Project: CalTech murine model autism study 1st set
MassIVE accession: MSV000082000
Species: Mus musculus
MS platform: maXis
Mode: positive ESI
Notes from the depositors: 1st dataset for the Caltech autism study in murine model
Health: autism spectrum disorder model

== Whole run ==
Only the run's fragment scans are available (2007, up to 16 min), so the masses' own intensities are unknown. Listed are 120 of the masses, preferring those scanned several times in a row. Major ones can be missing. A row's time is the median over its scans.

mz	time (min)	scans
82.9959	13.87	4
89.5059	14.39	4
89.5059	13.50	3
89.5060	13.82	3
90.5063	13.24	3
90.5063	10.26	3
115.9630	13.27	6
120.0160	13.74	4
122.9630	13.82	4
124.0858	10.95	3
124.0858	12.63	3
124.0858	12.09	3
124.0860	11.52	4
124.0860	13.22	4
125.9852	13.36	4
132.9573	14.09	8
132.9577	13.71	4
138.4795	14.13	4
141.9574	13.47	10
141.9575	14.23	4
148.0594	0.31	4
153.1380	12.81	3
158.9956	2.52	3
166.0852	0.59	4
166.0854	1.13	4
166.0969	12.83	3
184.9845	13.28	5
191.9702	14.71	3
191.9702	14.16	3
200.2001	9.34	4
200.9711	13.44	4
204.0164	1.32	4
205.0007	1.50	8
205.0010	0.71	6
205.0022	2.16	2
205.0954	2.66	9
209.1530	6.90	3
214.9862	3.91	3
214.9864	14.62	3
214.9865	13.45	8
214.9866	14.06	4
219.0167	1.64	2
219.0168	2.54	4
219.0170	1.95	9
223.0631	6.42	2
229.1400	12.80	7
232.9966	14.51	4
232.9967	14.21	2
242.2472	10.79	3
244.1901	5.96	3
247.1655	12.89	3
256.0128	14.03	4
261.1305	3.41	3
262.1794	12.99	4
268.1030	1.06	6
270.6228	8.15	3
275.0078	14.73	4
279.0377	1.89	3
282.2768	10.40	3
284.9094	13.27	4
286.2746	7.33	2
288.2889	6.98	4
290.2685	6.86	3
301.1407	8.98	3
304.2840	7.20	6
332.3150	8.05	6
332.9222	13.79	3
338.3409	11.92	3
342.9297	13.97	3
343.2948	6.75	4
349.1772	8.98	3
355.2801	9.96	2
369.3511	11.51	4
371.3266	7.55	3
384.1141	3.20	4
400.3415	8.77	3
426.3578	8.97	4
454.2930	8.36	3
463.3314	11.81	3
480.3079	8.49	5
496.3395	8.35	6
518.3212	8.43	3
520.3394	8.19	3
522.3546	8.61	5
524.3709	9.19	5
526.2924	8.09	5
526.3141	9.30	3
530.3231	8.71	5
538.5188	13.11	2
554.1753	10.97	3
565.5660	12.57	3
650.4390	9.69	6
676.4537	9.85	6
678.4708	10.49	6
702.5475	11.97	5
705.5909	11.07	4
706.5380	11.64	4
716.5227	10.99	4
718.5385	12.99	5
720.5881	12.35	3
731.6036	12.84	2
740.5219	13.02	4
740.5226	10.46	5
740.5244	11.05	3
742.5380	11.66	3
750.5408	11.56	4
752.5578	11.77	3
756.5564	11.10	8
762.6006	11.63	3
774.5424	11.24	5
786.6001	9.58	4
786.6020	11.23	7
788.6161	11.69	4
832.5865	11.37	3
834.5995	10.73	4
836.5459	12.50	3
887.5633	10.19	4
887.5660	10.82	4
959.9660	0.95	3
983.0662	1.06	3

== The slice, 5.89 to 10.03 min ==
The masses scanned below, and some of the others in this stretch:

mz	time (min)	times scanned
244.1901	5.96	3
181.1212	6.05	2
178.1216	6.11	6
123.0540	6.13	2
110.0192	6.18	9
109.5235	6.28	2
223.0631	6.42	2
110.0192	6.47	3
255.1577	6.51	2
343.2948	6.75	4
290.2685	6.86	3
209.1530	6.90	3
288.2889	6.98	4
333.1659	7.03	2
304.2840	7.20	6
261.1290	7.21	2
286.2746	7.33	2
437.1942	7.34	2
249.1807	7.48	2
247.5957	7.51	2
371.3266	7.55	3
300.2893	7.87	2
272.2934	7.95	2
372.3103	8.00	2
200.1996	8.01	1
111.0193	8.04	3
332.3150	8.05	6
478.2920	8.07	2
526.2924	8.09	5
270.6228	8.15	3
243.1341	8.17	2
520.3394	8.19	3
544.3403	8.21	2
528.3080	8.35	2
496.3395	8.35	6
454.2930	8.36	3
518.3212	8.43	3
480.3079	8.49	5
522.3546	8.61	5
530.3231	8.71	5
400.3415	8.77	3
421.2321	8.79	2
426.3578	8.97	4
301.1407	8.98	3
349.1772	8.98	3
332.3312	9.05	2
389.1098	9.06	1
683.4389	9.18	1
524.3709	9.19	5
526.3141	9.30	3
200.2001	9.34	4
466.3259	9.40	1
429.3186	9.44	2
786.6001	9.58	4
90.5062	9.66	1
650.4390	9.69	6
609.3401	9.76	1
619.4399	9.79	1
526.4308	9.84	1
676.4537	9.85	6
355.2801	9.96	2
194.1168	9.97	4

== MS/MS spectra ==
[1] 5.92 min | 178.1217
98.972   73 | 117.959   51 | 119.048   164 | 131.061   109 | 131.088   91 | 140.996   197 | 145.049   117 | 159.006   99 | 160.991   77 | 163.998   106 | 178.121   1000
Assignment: Best ion formula, uncertain: C11H16NO+. This scan alone may not settle the call.

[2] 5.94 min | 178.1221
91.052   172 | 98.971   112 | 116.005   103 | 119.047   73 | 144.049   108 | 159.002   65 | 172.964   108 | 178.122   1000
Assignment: Composition C11H16NO+; not identified further. This scan alone may not settle the call.

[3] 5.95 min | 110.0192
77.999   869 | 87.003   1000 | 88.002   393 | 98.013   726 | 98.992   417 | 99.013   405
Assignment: Likely inorganic or metal-containing ion. This scan alone may not settle the call. (p = 0.79)

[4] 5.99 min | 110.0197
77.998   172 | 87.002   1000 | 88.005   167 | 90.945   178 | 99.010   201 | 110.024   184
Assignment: Likely inorganic or metal-containing ion. This scan alone may not settle the call. (p = 0.73)

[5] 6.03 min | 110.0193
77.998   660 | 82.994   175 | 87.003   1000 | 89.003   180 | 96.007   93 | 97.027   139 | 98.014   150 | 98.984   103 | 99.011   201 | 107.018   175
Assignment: Likely inorganic or metal-containing ion. This scan alone may not settle the call. (p = 0.78)

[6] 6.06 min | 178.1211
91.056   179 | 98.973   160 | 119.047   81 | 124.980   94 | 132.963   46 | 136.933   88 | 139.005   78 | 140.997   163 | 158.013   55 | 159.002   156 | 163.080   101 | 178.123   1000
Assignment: Best ion formula, uncertain: C11H16NO+. This scan alone may not settle the call.

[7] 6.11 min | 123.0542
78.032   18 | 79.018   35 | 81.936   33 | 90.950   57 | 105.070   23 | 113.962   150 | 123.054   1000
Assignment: Likely formula C6H6N2O ([M+H]+, ion C6H7N2O+).

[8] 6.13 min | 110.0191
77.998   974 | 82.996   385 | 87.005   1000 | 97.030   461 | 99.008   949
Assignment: Likely inorganic or metal-containing ion. This scan alone may not settle the call. (p = 0.79)

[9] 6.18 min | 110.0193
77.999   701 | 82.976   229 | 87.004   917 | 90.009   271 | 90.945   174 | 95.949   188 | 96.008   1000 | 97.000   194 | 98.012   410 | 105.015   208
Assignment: Likely inorganic or metal-containing ion. This scan alone may not settle the call. (p = 0.79)

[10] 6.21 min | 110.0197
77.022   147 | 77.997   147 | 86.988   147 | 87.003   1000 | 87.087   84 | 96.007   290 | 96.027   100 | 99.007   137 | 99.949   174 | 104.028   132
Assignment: Likely inorganic or metal-containing ion. This scan alone may not settle the call. (p = 0.76)

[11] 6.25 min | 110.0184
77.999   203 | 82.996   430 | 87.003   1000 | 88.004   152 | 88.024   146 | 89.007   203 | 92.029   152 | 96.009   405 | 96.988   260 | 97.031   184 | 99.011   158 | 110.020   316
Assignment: Likely inorganic or metal-containing ion. This scan alone may not settle the call. (p = 0.78)

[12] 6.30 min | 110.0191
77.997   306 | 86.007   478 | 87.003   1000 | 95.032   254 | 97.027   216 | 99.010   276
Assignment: Likely inorganic or metal-containing ion. This scan alone may not settle the call. (p = 0.79)

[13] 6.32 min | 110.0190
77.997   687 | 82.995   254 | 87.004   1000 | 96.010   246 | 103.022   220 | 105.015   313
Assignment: Likely inorganic or metal-containing ion. This scan alone may not settle the call. (p = 0.79)

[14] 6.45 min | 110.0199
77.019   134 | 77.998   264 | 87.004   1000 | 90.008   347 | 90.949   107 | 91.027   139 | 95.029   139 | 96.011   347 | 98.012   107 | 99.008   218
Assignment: Likely inorganic or metal-containing ion. This scan alone may not settle the call. (p = 0.74)

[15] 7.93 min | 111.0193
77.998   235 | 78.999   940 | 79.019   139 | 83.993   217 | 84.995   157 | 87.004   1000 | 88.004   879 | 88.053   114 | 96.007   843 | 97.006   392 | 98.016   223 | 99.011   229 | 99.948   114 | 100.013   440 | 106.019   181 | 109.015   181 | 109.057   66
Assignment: Formula: undetermined. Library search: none.

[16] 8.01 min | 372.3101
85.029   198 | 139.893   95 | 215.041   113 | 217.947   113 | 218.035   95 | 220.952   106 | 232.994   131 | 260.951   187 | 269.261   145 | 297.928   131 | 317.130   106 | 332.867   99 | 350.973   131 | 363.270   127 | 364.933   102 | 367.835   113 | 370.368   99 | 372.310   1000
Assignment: Best ion formula, uncertain: C21H42NO4+.

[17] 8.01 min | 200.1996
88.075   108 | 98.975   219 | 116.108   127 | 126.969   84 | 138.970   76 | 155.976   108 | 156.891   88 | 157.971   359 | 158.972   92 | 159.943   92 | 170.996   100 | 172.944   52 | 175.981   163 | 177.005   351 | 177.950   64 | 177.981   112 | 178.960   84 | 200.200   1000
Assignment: Best ion formula, uncertain: C12H26NO+. This scan alone may not settle the call. Much of the strong signal is not assigned to this ion.

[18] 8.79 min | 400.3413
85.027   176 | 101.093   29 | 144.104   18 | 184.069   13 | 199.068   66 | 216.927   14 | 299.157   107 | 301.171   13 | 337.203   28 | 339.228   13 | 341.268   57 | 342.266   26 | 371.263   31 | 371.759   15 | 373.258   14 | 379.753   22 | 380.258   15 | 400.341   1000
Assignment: Composition C23H46NO4+; not identified further.

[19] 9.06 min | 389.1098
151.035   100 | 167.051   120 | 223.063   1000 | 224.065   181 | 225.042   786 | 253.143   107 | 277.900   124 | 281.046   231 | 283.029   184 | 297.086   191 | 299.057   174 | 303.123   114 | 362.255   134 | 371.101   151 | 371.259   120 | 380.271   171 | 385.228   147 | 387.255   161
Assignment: Formula: undetermined. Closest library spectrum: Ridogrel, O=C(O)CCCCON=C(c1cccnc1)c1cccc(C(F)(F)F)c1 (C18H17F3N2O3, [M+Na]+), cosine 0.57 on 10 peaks; too weak to name it.

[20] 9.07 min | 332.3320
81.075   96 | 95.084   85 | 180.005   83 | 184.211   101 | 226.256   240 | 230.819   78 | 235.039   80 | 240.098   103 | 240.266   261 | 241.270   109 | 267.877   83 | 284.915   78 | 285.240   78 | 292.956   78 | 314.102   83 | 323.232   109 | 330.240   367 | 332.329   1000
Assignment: Best ion formula, uncertain: C23H42N+.

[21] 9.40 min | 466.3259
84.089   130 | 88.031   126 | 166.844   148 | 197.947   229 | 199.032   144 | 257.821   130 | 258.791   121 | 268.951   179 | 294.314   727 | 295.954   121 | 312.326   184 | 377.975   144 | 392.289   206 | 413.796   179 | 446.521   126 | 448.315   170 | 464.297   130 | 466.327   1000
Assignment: Composition C23H49NO6P+; not identified further. This scan alone may not settle the call. Much of the strong signal is not assigned to this ion.

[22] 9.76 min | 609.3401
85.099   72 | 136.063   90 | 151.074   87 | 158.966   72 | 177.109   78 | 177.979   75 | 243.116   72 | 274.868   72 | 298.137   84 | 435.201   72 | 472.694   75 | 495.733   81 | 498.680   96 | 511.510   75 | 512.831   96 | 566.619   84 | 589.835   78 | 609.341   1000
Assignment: Best ion formula, uncertain: C34H50NaO8+. Another ion of the same compound would help confirm this.

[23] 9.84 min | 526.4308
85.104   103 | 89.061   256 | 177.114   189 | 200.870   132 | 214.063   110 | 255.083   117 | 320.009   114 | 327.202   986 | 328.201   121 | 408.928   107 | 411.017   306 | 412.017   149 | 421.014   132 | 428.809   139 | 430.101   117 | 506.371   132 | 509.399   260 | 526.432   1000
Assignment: Best ion formula, uncertain: C27H60NO8+. The call may need more than this one scan.

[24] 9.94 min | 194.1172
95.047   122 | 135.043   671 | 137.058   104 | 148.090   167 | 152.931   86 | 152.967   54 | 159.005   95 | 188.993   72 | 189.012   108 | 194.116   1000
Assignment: Composition C11H16NO2+; not identified further.

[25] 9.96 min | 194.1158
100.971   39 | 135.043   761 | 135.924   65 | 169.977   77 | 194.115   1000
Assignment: Best ion formula, uncertain: C11H16NO2+. This scan alone may not settle the call. (p = 0.84).
Peak formulas, by exact mass:
  194.115 C11H16NO2+ precursor
  135.043 C8H7O2+ (C3H9N lost)

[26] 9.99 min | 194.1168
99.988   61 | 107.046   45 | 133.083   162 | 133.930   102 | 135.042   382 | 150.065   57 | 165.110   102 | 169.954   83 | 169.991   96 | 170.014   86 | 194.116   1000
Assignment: Composition C11H16NO2+; not identified further. This scan alone may not settle the call.

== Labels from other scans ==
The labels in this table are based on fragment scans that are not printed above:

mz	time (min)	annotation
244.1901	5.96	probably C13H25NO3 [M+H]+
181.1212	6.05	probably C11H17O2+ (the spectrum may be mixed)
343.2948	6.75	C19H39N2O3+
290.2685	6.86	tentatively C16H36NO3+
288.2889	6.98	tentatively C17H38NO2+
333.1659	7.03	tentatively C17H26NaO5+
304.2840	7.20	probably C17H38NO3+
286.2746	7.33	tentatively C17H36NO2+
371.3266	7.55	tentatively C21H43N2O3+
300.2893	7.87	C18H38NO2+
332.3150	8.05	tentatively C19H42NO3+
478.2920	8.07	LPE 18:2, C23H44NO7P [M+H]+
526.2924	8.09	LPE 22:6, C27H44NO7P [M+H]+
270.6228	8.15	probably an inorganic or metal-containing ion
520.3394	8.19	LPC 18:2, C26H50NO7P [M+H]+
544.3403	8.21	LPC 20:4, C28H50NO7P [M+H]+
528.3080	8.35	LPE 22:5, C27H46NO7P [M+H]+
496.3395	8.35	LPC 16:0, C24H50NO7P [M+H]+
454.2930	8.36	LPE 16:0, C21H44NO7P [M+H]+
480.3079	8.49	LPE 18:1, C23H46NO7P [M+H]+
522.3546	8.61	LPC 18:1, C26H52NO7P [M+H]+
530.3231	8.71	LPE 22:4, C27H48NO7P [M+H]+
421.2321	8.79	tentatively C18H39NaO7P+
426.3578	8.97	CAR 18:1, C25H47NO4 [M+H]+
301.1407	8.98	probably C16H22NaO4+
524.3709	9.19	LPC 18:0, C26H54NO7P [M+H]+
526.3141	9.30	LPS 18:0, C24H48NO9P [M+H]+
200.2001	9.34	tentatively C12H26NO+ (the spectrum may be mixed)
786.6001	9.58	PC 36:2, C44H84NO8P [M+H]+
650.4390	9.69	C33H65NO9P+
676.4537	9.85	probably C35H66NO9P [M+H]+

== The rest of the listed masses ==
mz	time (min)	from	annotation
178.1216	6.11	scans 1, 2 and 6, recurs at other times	tentatively C11H16NO+ (perhaps background, or a peak's tail)
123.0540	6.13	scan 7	probably C6H6N2O [M+H]+
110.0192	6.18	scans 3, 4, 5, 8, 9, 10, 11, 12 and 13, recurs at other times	probably an inorganic or metal-containing ion (perhaps background, or a peak's tail)
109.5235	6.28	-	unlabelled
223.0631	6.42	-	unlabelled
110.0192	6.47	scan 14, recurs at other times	probably an inorganic or metal-containing ion (perhaps background, or a peak's tail)
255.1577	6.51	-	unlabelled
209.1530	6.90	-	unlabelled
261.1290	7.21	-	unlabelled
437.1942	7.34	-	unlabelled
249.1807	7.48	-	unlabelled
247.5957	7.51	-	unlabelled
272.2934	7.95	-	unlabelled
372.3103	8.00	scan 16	tentatively C21H42NO4+
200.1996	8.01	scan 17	tentatively C12H26NO+ (the spectrum may be mixed)
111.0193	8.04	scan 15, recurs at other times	unlabelled (perhaps background, or a peak's tail)
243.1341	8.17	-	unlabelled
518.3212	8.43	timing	probably [M+Na]+ of the molecule that gives 496.3395 (LPC 16:0)
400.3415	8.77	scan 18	probably C23H46NO4+
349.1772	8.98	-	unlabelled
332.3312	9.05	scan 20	tentatively C23H42N+
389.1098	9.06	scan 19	unlabelled
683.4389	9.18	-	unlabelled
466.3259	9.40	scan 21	probably C23H49NO6P+ (the spectrum may be mixed)
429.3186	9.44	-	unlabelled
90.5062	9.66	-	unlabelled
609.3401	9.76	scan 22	tentatively C34H50NaO8+
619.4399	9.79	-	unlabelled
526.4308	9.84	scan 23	tentatively C27H60NO8+
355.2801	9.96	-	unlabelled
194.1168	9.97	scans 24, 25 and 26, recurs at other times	probably C11H16NO2+ (perhaps background, or a peak's tail)

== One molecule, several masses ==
- At 8.35 min, 2 masses probably come from one molecule, LPC 16:0 (C24H50NO7P): 496.3395 [M+H]+ and 518.3212 [M+Na]+.